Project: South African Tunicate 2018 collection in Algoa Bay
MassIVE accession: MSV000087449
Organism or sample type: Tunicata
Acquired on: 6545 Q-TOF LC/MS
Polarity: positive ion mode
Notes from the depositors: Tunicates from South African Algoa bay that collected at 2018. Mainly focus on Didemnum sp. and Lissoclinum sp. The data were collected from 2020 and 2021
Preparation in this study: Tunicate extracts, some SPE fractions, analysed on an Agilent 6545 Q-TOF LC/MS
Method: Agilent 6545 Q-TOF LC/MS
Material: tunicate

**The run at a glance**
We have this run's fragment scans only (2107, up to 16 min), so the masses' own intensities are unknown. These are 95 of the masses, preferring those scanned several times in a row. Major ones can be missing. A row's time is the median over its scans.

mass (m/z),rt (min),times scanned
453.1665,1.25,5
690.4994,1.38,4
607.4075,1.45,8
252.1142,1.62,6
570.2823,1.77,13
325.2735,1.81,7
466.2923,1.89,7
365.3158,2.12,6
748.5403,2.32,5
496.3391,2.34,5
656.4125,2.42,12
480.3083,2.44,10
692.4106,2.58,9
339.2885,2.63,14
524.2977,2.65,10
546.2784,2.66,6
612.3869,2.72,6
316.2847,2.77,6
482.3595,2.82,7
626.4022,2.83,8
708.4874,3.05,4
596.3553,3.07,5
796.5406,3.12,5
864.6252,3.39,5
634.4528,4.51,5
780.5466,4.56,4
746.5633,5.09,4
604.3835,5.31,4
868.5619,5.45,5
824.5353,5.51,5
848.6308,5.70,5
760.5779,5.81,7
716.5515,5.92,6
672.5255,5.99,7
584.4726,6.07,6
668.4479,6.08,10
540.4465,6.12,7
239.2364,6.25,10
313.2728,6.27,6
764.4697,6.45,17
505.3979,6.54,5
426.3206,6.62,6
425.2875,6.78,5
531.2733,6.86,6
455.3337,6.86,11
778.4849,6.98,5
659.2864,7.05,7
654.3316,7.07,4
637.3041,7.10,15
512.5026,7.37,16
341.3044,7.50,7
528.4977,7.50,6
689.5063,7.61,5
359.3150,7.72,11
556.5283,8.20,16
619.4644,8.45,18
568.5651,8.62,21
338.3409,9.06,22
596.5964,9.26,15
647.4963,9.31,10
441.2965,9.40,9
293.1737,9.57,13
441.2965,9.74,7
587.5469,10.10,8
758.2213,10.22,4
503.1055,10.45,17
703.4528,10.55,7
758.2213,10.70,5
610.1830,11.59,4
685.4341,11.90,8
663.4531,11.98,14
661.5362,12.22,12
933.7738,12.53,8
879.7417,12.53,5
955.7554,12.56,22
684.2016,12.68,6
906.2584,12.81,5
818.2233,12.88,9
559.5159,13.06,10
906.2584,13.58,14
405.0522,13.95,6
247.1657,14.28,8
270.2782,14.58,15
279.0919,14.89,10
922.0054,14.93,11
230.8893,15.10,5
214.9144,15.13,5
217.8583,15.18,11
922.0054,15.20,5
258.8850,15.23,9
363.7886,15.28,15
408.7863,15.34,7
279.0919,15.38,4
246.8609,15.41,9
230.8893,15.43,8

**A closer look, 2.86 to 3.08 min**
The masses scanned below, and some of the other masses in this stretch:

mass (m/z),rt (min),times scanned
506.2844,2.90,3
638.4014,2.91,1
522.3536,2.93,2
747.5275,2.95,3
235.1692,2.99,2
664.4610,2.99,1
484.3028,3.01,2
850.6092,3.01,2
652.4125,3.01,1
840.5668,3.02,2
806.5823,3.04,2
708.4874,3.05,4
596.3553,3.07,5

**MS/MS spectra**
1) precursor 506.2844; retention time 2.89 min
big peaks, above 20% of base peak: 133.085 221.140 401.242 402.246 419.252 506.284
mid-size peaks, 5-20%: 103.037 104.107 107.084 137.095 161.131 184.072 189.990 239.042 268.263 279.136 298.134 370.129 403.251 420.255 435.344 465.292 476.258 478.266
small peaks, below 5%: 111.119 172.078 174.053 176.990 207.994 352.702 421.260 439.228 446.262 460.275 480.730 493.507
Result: Likely the lipid LPS O-16:0 (C22H46NO8P, [M+Na]+). This scan alone may not settle the call.
Annotated peaks:
- 104.107: C5H14NO+
- 189.990: C5H5NO5P+
- 268.263: C17H34NO+
- 279.136: C12H24O5P+
- 401.242: C19H39NaO5P+
- 419.252: C19H41NaO6P+
- 446.262: C20H42NNaO6P+
- 506.284: C22H46NNaO8P+ (precursor)

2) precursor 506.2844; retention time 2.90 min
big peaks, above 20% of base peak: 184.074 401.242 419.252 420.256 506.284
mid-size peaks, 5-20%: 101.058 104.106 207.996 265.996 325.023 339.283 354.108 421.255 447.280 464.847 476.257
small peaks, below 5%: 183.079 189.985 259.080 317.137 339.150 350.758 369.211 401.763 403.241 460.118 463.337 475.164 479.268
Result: A weak lead: LPS O-16:0, C22H46NO8P, [M+Na]+.
Annotated peaks:
- 401.242: C19H39NaO5P+
- 419.252: C19H41NaO6P+
- 506.284: C22H46NNaO8P+ (precursor)

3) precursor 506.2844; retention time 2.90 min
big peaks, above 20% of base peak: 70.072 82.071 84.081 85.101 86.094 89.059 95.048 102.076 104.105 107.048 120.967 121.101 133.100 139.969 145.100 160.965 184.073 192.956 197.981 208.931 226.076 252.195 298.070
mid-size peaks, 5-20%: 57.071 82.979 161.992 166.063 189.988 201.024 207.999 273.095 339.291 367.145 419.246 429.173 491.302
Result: Ion formula C22H46NNaO8P+; adduct and structure open. This scan alone may not settle the call.
Annotated peaks:
- 84.081: C5H10N+
- 85.101: C6H13+
- 89.059: C4H9O2+
- 95.048: C4H8NaO+
- 121.101: C9H13+
- 133.100: C10H13+
- 161.992: C2H6NNaO4P+
- 189.988: C3H6NNaO5P+
- 197.981: C3H5NO7P+
- 252.195: C15H26NO2+

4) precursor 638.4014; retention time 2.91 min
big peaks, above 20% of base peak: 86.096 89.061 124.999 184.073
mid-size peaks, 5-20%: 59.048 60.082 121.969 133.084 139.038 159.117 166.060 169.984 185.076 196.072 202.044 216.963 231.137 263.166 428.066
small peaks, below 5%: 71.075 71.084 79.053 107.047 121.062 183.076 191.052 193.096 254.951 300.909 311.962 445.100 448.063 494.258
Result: Candidate ion formulas, none certain: C33H56N3O9+ 0.08. By mass alone: 159.117 C12H15+, 89.061 C4H9O2+, 86.096 C5H12N+, 59.048 C3H7O+. Often a marker: 89.061 (polyethylene glycol unit); isomers are possible.

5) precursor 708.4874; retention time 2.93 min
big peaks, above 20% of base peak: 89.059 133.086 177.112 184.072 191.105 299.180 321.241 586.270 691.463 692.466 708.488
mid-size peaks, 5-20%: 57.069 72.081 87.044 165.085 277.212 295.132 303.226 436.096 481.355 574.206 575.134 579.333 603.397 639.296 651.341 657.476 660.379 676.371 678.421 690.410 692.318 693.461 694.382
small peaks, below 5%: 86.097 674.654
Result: Losses from the precursor: NH3 to 691.463. By mass alone: 89.059 C4H9O2+, 87.044 C4H7O2+, 72.081 C4H10N+, 57.069 C4H9+. Often a marker: 89.059 (polyethylene glycol unit); isomers are possible.

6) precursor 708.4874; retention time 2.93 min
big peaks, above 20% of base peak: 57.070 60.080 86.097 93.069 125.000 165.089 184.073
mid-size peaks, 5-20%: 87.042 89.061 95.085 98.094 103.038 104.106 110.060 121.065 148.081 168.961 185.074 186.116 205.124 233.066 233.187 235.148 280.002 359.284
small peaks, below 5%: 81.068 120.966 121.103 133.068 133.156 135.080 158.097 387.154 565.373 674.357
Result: By mass alone: 121.065 C8H9O+, 110.060 C6H8NO+, 95.085 C7H11+, 93.069 C7H9+, 89.061 C4H9O2+, 86.097 C5H12N+, 60.080 C3H10N+, 57.070 C4H9+. Often a marker: 89.061 (polyethylene glycol unit); isomers are possible.

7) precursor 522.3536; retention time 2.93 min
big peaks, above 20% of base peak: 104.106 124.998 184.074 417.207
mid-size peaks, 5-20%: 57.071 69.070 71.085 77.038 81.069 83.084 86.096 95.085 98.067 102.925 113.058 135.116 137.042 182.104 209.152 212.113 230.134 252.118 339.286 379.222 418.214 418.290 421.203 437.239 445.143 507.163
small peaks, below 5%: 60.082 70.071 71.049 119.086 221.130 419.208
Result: LPC 18:1, C26H52NO7P, [M+H]+; lysophosphatidylcholine by its class-specific fragments.
Annotated peaks:
- 69.070: C5H9+
- 71.049: C4H7O+
- 71.085: C5H11+
- 77.038: C6H5+
- 81.069: C6H9+
- 86.096: C5H12N+
- 95.085: C7H11+
- 104.106: C5H14NO+
- 135.116: C10H15+
- 221.130: C10H22O3P+

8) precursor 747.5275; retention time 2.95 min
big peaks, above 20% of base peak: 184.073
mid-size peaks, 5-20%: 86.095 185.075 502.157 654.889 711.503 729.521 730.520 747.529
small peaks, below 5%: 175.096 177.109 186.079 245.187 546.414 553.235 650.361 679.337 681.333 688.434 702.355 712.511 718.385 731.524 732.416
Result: Best ion formula, uncertain: C39H76N2O9P+. This scan alone may not settle the call.
Annotated peaks:
- 711.503: C39H72N2O7P+
- 729.521: C39H74N2O8P+
- 747.529: C39H76N2O9P+ (precursor)

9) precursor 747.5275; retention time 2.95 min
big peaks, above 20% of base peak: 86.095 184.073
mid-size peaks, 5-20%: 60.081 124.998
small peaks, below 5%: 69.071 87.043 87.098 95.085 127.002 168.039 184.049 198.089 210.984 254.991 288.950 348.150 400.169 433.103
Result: Best ion formula, uncertain: C39H76N2O9P+. This scan alone may not settle the call.
Annotated peaks:
- 60.081: C3H10N+
- 86.095: C5H12N+
- 124.998: C4HN2O3+

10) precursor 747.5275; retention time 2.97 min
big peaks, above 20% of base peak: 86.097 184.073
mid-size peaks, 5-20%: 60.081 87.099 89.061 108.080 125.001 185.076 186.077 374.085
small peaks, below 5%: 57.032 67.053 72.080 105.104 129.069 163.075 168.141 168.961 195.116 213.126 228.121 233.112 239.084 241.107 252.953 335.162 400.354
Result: Best ion formula, uncertain: C39H76N2O9P+. This scan alone may not settle the call.
Annotated peaks:
- 60.081: C3H10N+
- 86.097: C5H12N+
- 108.080: C7H10N+
- 125.001: C2H6O4P+
- 129.069: C10H9+

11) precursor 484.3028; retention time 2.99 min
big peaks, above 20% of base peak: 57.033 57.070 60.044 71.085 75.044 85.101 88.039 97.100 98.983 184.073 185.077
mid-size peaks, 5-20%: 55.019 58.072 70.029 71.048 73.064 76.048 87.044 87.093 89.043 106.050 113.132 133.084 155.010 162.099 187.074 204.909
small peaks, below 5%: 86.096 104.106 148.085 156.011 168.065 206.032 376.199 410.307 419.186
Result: Likely the lipid LPS O-16:0 (C22H46NO8P, [M+H]+).
Annotated peaks:
- 55.019: C3H3O+
- 57.033: C3H5O+
- 57.070: C4H9+
- 60.044: C2H6NO+
- 70.029: C3H4NO+
- 71.048: C4H7O+
- 71.085: C5H11+
- 73.064: C4H9O+
- 75.044: C3H7O2+
- 85.101: C6H13+
- 86.096: C5H12N+
- 87.044: C4H7O2+
- 88.039: C3H6NO2+
- 98.983: H4O4P+
- 106.050: C3H8NO3+
- 113.132: C8H17+
- 155.010: C3H8O5P+
- 187.074: C5H16O5P+

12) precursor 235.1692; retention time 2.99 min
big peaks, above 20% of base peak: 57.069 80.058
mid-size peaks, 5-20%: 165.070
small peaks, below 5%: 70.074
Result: C15H23O2+; most likely C15H22O2 as [M+H]+. No structure assigned.
Annotated peaks:
- 57.069: C4H9+
Possible structures for C15H22O2 [M+H]+ (probability):
- 34% 3,5-Ditert-butyl-4-hydroxybenzaldehyde, CC(C)(C)c1cc(C=O)cc(C(C)(C)C)c1O
- 7% 3,5-Di-tert-butylsalicylaldehyde, CC(C)(C)c1cc(C=O)c(O)c(C(C)(C)C)c1
- 59% none of these

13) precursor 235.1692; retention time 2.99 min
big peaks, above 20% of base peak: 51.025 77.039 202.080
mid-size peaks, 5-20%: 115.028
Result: C15H23O2+; most likely C15H22O2 as [M+H]+. No structure assigned.
Annotated peaks:
- 77.039: C6H5+

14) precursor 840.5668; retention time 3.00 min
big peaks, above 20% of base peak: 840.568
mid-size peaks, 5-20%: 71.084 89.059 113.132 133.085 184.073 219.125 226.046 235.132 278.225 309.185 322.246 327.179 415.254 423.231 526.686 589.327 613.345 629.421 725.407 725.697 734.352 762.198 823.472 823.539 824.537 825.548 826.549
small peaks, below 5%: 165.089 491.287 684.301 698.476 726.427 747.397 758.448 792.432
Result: Losses from the precursor: NH3 to 823.539. By mass alone: 113.132 C8H17+, 89.059 C4H9O2+. Often a marker: 89.059 (polyethylene glycol unit); isomers are possible.

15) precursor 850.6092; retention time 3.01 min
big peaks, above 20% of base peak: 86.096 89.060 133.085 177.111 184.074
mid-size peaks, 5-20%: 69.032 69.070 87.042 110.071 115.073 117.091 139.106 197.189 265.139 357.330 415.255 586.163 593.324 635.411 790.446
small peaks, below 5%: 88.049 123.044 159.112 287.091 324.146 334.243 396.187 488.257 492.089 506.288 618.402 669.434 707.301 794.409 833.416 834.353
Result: By mass alone: 89.060 C4H9O2+, 86.096 C5H12N+, 69.070 C5H9+. Often a marker: 89.060 (polyethylene glycol unit); isomers are possible.

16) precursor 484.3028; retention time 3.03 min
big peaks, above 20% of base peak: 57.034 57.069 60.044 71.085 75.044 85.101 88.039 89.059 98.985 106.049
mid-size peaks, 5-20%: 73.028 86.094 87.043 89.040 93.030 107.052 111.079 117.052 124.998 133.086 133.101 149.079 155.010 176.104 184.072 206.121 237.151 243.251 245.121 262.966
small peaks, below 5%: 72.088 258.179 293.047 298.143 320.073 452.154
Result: Likely the lipid LPS O-16:0 (C22H46NO8P, [M+H]+).
Annotated peaks:
- 57.034: C3H5O+
- 57.069: C4H9+
- 60.044: C2H6NO+
- 71.085: C5H11+
- 73.028: C3H5O2+
- 75.044: C3H7O2+
- 85.101: C6H13+
- 88.039: C3H6NO2+
- 89.059: C4H9O2+
- 98.985: H4O4P+
- 106.049: C3H8NO3+
- 133.086: C6H13O3+
- 133.101: C10H13+
- 155.010: C3H8O5P+
- 237.151: C17H19N+•

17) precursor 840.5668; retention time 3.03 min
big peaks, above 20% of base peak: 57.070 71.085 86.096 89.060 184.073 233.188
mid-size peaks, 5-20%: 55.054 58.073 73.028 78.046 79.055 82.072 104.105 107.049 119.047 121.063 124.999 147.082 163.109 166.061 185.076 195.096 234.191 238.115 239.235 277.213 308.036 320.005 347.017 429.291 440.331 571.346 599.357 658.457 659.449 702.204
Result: By mass alone: 89.060 C4H9O2+, 86.096 C5H12N+, 79.055 C6H7+, 73.028 C3H5O2+, 71.085 C5H11+, 57.070 C4H9+, 55.054 C4H7+. Often a marker: 89.060 (polyethylene glycol unit); isomers are possible.

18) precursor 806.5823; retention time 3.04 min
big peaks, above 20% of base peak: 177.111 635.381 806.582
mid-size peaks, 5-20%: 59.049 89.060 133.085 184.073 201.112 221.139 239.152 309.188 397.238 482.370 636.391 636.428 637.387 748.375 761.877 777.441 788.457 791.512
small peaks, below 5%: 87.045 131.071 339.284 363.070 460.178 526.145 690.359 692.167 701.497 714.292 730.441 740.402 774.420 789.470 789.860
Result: By mass alone: 89.060 C4H9O2+, 87.045 C4H7O2+, 59.049 C3H7O+. Often a marker: 89.060 (polyethylene glycol unit); isomers are possible.

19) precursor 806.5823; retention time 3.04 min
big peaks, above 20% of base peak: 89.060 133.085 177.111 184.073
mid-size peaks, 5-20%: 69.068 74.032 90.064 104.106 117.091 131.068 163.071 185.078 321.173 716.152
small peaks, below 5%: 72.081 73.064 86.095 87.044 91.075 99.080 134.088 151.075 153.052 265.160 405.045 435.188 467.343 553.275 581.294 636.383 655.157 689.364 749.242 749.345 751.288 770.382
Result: By mass alone: 104.106 C5H14NO+, 89.060 C4H9O2+. Often a marker: 89.060 (polyethylene glycol unit); isomers are possible.

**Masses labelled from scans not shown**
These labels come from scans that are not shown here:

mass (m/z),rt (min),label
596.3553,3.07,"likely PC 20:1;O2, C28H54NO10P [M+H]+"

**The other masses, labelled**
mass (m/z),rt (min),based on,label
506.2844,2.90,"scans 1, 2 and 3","likely LPS O-16:0, C22H46NO8P [M+Na]+"
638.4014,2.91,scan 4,unknown
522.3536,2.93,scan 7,"LPC 18:1, C26H52NO7P [M+H]+"
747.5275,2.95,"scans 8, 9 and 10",tentatively C39H76N2O9P+
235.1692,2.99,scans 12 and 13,probably C15H22O2 [M+H]+
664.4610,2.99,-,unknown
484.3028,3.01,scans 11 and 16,"likely LPS O-16:0, C22H46NO8P [M+H]+"
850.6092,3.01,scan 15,unknown
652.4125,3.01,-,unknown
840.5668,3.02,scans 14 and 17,unknown
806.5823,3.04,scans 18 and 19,unknown
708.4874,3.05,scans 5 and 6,unknown